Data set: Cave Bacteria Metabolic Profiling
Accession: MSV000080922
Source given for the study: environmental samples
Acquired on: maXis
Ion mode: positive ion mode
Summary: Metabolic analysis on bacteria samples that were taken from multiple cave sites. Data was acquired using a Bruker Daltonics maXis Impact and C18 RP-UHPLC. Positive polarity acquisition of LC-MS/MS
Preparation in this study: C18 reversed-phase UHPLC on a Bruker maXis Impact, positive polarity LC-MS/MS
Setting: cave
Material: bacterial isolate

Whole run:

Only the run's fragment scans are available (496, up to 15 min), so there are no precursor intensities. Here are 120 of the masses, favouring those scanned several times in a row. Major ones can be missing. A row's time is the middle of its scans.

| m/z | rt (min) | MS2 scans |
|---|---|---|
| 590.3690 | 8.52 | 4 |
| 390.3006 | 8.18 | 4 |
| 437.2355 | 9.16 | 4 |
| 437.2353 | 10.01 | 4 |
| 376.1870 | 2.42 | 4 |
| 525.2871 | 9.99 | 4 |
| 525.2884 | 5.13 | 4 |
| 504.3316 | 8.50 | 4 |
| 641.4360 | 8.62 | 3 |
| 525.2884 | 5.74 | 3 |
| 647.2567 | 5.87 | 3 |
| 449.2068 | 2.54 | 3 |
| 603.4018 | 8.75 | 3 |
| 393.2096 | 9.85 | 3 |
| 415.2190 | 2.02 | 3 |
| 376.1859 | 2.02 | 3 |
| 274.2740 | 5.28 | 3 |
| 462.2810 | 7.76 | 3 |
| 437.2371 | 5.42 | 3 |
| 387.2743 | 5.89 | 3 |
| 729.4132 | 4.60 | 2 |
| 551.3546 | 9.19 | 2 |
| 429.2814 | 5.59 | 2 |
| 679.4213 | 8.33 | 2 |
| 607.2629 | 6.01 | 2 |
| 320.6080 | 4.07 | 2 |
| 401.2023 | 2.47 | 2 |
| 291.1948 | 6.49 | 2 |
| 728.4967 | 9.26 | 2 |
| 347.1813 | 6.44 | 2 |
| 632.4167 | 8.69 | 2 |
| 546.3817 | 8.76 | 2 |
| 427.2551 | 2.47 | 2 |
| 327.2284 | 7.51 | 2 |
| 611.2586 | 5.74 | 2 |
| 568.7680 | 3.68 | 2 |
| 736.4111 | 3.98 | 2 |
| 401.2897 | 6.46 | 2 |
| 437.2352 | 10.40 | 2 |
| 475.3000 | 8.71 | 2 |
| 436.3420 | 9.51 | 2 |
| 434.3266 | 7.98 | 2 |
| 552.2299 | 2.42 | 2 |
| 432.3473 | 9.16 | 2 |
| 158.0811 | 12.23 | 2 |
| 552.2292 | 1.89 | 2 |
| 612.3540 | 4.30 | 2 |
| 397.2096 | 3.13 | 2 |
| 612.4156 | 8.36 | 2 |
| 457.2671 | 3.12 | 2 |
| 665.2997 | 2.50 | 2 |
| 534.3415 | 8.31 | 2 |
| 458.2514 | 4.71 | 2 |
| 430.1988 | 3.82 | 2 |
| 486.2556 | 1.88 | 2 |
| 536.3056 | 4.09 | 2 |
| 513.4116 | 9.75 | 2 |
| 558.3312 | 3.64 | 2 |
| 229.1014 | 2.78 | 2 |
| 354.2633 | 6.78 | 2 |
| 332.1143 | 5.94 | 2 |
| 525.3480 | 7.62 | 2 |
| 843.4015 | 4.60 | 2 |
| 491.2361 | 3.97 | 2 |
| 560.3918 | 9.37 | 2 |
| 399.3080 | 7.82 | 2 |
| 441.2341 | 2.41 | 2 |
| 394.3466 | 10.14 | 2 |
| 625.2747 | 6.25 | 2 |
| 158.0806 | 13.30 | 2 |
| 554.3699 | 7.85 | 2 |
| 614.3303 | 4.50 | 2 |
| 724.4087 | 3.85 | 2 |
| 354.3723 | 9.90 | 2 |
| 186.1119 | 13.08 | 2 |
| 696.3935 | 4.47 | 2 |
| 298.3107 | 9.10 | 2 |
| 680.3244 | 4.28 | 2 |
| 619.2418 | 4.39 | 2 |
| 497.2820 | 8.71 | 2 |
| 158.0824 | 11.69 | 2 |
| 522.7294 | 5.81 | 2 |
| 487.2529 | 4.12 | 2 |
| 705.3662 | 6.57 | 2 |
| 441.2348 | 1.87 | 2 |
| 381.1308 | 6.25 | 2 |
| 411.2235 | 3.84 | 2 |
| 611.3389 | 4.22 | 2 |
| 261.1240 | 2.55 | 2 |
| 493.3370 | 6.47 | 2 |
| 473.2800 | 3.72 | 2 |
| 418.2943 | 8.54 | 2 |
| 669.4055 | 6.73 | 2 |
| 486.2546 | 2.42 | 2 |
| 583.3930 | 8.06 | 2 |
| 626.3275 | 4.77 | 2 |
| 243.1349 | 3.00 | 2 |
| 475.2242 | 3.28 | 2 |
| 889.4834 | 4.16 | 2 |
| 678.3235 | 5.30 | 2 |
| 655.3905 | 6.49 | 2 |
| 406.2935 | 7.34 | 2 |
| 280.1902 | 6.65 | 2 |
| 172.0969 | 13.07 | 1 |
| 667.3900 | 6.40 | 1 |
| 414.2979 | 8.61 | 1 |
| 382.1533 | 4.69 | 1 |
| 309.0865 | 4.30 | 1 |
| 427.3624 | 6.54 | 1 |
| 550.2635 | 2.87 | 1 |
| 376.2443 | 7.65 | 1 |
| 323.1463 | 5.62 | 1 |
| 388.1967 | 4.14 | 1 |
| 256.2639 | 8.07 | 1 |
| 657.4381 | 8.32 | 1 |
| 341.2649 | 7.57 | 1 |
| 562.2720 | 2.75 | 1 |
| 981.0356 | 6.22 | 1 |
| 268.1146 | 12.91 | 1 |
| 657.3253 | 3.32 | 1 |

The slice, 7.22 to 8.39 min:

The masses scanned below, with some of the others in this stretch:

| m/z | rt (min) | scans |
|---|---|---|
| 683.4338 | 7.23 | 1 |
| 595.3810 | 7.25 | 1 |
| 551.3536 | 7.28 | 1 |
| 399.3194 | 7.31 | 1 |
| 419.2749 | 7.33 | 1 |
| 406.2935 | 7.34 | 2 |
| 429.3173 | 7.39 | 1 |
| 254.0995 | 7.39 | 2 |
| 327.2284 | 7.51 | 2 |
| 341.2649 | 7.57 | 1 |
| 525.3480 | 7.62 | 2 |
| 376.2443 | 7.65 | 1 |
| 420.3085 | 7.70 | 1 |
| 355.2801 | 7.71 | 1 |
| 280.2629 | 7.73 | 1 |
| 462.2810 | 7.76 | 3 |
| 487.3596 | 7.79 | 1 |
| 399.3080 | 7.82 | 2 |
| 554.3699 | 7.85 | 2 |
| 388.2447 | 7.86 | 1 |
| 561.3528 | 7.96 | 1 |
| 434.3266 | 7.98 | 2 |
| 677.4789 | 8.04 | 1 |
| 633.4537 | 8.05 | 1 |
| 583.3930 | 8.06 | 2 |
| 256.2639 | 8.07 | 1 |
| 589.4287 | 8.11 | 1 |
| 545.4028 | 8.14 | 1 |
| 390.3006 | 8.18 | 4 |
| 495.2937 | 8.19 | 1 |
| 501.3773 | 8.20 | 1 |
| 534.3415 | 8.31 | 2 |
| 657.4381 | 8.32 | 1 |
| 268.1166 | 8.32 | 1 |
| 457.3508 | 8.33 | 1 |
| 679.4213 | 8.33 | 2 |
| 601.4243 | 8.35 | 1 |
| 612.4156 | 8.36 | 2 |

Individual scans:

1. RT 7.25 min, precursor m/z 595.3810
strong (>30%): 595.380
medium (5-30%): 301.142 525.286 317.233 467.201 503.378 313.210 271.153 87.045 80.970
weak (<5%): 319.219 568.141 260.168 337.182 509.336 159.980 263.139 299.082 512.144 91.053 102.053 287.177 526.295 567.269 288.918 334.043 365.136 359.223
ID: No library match. Formula: undetermined. By mass alone: 102.053 C4H8NO2+, 87.045 C4H7O2+.

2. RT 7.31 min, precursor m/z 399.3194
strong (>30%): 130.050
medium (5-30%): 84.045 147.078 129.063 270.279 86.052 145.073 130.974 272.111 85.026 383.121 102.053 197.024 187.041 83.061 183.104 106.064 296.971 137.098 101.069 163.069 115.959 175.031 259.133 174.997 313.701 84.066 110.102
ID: Likely formula C22H42N2O4 ([M+H]+, ion C22H43N2O4+).
Peak formulas, by exact mass:
  83.061 C4H7N2+
  84.045 C4H6NO+
  101.069 C4H9N2O+
  102.053 C4H8NO2+
  106.064 C7H8N+
  130.050 C5H8NO3+
  137.098 C9H13O+
  147.078 C5H11N2O3+
  270.279 C17H36NO+
Ranked candidates for C22H42N2O4 [M+H]+:
  5% 5-amino-2-(heptadecanoylamino)-5-oxopentanoic acid, CCCCCCCCCCCCCCCCC(=O)NC(CCC(N)=O)C(=O)O (in silico)
  3% CCCCCCCCCCCCCC(=O)NC(CCC(N)=O)C(=O)OC(C)C
  92% none of these

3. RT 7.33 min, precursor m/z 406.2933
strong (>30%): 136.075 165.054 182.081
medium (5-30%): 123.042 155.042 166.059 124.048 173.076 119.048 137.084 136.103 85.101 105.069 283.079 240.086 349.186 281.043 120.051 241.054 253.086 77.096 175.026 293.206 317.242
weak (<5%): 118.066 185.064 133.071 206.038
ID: [M+H]+ of C24H39NO4; a weak lead is Tyr-C15:0, CCCCCCCCCCCCCCC(=O)NC(Cc1ccc(O)cc1)C(=O)O or something close to it. A better scan would help confirm this.
Peak formulas, by exact mass:
  85.101 C6H13+
  105.069 C8H9+
  118.066 C8H8N+
  119.048 C8H7O+
  136.075 C8H10NO+
  165.054 C9H9O3+
  182.081 C9H12NO3+
Ranked candidates for C24H39NO4 [M+H]+:
  19% Tyr-C15:0, CCCCCCCCCCCCCCC(=O)NC(Cc1ccc(O)cc1)C(=O)O
  4% methyl 3-(4-hydroxyphenyl)-2-(tetradecanoylamino)propanoate, CCCCCCCCCCCCCC(=O)NC(Cc1ccc(O)cc1)C(=O)OC
  77% none of these

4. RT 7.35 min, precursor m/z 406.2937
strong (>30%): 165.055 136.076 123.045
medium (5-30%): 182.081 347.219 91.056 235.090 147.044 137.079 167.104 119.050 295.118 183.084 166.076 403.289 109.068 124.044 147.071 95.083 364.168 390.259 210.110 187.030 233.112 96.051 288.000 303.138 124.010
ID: [M+H]+ of C24H39NO4; a weak lead is Tyr-C15:0, CCCCCCCCCCCCCCC(=O)NC(Cc1ccc(O)cc1)C(=O)O or something close to it.
Peak formulas, by exact mass:
  91.056 C7H7+
  119.050 C8H7O+
  123.045 C7H7O2+
  136.076 C8H10NO+
  147.044 C9H7O2+
  165.055 C9H9O3+
  182.081 C9H12NO3+
  347.219 C21H31O4+
Ranked candidates for C24H39NO4 [M+H]+:
  22% Tyr-C15:0, CCCCCCCCCCCCCCC(=O)NC(Cc1ccc(O)cc1)C(=O)O
  4% methyl 3-(4-hydroxyphenyl)-2-(tetradecanoylamino)propanoate, CCCCCCCCCCCCCC(=O)NC(Cc1ccc(O)cc1)C(=O)OC
  74% none of these

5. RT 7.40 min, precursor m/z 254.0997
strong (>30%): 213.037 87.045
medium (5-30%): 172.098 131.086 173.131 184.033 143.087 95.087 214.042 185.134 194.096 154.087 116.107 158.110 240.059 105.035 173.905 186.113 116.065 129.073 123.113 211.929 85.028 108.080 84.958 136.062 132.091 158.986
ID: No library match. Formula: undetermined. By mass alone: 95.087 C7H11+, 87.045 C4H7O2+.

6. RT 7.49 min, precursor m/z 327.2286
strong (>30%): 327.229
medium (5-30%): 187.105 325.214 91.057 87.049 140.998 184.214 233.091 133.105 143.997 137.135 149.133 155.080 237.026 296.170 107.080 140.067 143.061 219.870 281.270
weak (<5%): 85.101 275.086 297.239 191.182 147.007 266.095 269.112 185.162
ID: The ion is C20H32NaO2+. This ion alone may not settle the call.

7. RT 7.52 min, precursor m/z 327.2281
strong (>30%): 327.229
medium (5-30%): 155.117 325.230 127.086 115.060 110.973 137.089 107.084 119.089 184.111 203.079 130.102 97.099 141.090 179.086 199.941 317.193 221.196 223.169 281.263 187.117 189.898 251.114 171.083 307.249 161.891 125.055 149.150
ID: The ion is C20H32NaO2+. This ion alone may not settle the call.

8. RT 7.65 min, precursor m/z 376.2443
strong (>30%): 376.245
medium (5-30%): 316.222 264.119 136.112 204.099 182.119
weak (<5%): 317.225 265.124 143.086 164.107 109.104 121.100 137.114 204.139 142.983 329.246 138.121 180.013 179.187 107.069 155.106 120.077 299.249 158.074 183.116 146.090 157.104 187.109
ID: Ion formula probably C20H35NNaO4+.
Peak formulas, by exact mass:
  107.069 C4H11O3+
  120.077 C6H11NNa+
  136.112 C9H14N+
  143.086 C11H11+
  164.107 C10H14NO+
  182.119 C10H16NO2+
  187.109 C11H16NaO+
  204.099 C10H15NNaO2+
  204.139 C13H18NO+
  264.119 C12H19NNaO4+
  316.222 C18H31NNaO2+
  376.245 C20H35NNaO4+ (precursor)

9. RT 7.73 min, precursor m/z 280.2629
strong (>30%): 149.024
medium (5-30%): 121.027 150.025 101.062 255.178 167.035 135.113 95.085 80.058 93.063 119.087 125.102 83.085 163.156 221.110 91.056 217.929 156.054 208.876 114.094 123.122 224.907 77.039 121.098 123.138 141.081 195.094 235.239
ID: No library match. Formula: undetermined. By mass alone: 83.085 C6H11+.

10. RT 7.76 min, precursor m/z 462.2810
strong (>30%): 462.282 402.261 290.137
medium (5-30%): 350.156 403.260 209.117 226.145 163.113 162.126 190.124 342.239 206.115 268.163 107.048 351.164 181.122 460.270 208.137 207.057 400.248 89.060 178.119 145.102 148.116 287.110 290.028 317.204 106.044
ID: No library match. Formula: undetermined. Neutral losses: C2H4O2 to 402.261. By mass alone: 89.060 C4H9O2+.

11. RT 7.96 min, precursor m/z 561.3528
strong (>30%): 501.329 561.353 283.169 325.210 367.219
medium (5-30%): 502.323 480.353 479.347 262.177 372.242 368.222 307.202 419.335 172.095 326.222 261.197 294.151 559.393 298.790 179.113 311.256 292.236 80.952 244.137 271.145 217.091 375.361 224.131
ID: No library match. Formula: undetermined. Neutral losses: C2H4O2 to 501.329.

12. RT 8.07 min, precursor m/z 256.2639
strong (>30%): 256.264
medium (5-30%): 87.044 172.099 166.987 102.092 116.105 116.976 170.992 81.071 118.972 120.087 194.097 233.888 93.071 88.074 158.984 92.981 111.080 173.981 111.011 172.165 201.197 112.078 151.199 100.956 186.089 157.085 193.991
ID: Ion formula probably C16H34NO+. A better scan would help confirm this.

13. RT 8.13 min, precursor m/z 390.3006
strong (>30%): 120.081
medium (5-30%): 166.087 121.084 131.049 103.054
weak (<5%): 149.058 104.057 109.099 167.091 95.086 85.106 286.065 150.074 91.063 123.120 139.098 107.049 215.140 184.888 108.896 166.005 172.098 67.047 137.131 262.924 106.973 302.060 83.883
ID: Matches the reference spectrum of Phe-C15:0. Formula C24H39NO3, ion [M+H]+, structure CCCCCCCCCCCCCCC(=O)NC(Cc1ccccc1)C(=O)O. Chain isomers are possible.
Peak formulas, by exact mass:
  95.086 C7H11+
  103.054 C8H7+
  107.049 C7H7O+
  120.081 C8H10N+
  131.049 C9H7O+
  149.058 C9H9O2+
  166.087 C9H12NO2+

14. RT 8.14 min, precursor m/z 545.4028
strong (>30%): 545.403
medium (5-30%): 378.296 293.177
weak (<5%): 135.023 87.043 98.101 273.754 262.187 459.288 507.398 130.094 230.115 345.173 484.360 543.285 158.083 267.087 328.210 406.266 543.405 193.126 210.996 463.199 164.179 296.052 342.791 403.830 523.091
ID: Ion formula probably C28H58NaO8+. This ion alone may not settle the call.

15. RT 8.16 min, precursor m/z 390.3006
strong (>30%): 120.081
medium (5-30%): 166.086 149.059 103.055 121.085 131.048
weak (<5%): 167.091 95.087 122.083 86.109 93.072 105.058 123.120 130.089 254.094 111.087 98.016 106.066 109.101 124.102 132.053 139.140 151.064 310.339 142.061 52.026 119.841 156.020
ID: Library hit: Phe-C15:0; C24H39NO3; [M+H]+; CCCCCCCCCCCCCCC(=O)NC(Cc1ccccc1)C(=O)O. Branching and double-bond position are not determined by this spectrum.
Peak formulas, by exact mass:
  95.087 C7H11+
  103.055 C8H7+
  109.101 C8H13+
  120.081 C8H10N+
  131.048 C9H7O+
  149.059 C9H9O2+
  166.086 C9H12NO2+

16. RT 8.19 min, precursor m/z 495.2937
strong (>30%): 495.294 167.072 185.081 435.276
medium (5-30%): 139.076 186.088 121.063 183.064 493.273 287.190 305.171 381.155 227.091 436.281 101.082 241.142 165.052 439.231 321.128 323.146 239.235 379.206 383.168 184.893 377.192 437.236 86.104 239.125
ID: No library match. Tentative formulas, best first: C25H44NaO8+, score 0.11. Neutral losses: C4H8 to 439.231, C2H4O2 to 435.276.

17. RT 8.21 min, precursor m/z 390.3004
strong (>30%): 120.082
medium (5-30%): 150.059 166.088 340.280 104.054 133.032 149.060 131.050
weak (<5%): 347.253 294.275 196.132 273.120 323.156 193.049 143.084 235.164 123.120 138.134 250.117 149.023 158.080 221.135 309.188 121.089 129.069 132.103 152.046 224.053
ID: [M+H]+ of C24H39NO3; probably Phe-C15:0, CCCCCCCCCCCCCCC(=O)NC(Cc1ccccc1)C(=O)O or a near isomer.
Peak formulas, by exact mass:
  120.082 C8H10N+
  131.050 C9H7O+
  149.060 C9H9O2+
  166.088 C9H12NO2+
  196.132 C11H18NO2+
Ranked candidates for C24H39NO3 [M+H]+:
  32% Phe-C15:0, CCCCCCCCCCCCCCC(=O)NC(Cc1ccccc1)C(=O)O
  3% methyl 3-phenyl-2-(tetradecanoylamino)propanoate, CCCCCCCCCCCCCC(=O)NC(Cc1ccccc1)C(=O)OC
  65% none of these

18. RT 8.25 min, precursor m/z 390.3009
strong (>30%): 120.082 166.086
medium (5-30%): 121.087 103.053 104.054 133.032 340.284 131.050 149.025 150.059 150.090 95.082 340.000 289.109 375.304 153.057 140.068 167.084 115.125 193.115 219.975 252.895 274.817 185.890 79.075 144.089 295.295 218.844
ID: [M+H]+ of C24H39NO3; probably Phe-C15:0, CCCCCCCCCCCCCCC(=O)NC(Cc1ccccc1)C(=O)O or a near isomer. Likely class: Carboxylic acids and derivatives.
Peak formulas, by exact mass:
  103.053 C8H7+
  120.082 C8H10N+
  131.050 C9H7O+
  149.025 C8H5O3+
  150.090 C9H12NO+
  166.086 C9H12NO2+
  167.084 C13H11+
  340.284 C20H38NO3+
Ranked candidates for C24H39NO3 [M+H]+:
  22% Phe-C15:0, CCCCCCCCCCCCCCC(=O)NC(Cc1ccccc1)C(=O)O
  78% none of these

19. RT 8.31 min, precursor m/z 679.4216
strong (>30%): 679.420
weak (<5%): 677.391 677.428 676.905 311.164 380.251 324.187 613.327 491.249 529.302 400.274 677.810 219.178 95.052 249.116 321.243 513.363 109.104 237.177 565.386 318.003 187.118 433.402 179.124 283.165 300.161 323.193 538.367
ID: The ion is C39H60NaO8+. This ion alone may not settle the call.

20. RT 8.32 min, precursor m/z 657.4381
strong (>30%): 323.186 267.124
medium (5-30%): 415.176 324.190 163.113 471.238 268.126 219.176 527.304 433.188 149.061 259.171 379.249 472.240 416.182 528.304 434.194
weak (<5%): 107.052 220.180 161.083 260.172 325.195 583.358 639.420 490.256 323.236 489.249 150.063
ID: Tentatively CC(C)(C)c1cc(CCC(=O)OCC(CO)(CO)COC(=O)CCc2cc(C(C)(C)C)c(O)c(C(C)(C)C)c2)cc(C(C)(C)C)c1O (C39H60O8, [M+H]+). Likely class: Benzene and substituted derivatives.
Peak formulas, by exact mass:
  149.061 C9H9O2+
  163.113 C11H15O+
  219.176 C15H23O+
  259.171 C17H23O2+
  267.124 C14H19O5+
  323.186 C18H27O5+
  379.249 C22H35O5+
  415.176 C23H27O7+
  433.188 C23H29O8+
  471.238 C27H35O7+
  527.304 C31H43O7+
Ranked candidates for C39H60O8 [M+H]+:
  64% CC(C)(C)c1cc(CCC(=O)OCC(CO)(CO)COC(=O)CCc2cc(C(C)(C)C)c(O)c(C(C)(C)C)c2)cc(C(C)(C)C)c1O
  7% CC(C)(C)c1cc(CCC(=O)OCC(C)(COC(=O)CCc2cc(C(C)(C)C)c(O)c(C(C)(C)C)c2)C(O)O)cc(C(C)(C)C)c1O
  29% none of these

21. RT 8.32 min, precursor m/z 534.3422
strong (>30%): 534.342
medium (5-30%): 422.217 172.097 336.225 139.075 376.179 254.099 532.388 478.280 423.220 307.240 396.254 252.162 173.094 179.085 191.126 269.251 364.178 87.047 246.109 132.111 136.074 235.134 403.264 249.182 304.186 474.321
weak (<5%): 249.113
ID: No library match. Formula: undetermined. Neutral losses: C4H8 to 478.280, C2H4O2 to 474.321.

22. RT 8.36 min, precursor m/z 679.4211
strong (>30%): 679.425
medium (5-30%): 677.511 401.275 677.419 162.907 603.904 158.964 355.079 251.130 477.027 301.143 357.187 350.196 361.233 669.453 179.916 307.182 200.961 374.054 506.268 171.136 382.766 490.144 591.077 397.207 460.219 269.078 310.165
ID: Comes out with scan 20, and the two masses fit one molecule, C39H60O8, as [M+H]+ there and [M+Na]+ here. The ion is then C39H60NaO8+.

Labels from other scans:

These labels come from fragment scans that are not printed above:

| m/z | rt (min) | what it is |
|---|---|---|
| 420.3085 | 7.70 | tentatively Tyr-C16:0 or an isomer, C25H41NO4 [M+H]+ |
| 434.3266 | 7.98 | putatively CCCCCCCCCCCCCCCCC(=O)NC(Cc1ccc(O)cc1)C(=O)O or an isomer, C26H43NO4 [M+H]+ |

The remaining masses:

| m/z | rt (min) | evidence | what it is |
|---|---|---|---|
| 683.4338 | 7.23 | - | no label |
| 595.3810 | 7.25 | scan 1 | no label |
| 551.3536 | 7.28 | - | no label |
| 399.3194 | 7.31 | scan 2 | probably C22H42N2O4 [M+H]+ |
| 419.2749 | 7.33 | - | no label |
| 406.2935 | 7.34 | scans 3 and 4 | tentatively Tyr-C15:0 or an isomer, C24H39NO4 [M+H]+ |
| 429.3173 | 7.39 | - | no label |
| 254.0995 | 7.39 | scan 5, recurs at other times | no label (perhaps background, or a peak's tail) |
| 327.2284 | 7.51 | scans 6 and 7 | probably C20H32NaO2+ |
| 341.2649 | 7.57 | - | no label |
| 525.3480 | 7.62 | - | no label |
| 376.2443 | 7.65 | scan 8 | tentatively C20H35NNaO4+ |
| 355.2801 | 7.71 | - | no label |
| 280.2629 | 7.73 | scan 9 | no label |
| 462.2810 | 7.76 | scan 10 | no label |
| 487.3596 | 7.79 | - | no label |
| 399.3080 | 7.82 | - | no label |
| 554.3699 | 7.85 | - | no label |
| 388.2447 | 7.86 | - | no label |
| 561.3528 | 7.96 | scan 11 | no label |
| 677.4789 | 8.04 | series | probably an ethoxylated polymer, one of a series with steps of C2H4O |
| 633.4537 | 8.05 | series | probably an ethoxylated polymer, one of a series with steps of C2H4O |
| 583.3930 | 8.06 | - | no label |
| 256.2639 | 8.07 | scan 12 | tentatively C16H34NO+ |
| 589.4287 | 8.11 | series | probably an ethoxylated polymer, one of a series with steps of C2H4O |
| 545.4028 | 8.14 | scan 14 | tentatively C28H58NaO8+, in a PEG-type series, so probably a contaminant |
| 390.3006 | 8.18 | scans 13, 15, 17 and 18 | putatively Phe-C15:0 or an isomer, C24H39NO3 [M+H]+ |
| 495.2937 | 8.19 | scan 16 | no label |
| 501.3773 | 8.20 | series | probably an ethoxylated polymer, one of a series with steps of C2H4O |
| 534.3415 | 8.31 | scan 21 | no label |
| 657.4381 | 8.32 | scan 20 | tentatively CC(C)(C)c1cc(CCC(=O)OCC(CO)(CO)COC(=O)CCc2cc(C(C)(C)C)c(O)c(C(C)(C)C)c2)cc(C(C)(C)C)c1O, C39H60O8 [M+H]+, usually a lab contaminant |
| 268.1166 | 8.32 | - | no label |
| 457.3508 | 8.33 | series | probably an ethoxylated polymer, one of a series with steps of C2H4O |
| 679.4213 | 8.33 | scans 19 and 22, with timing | probably [M+Na]+ of the molecule that gives 657.4381 (C39H60O8), usually a lab contaminant |
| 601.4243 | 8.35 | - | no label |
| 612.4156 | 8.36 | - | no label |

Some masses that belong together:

- At 8.32 min, 2 masses probably come from one molecule, tentatively CC(C)(C)c1cc(CCC(=O)OCC(CO)(CO)COC(=O)CCc2cc(C(C)(C)C)c(O)c(C(C)(C)C)c2)cc(C(C)(C)C)c1O (C39H60O8), usually a lab contaminant: 657.4381 [M+H]+ and 679.4213 [M+Na]+.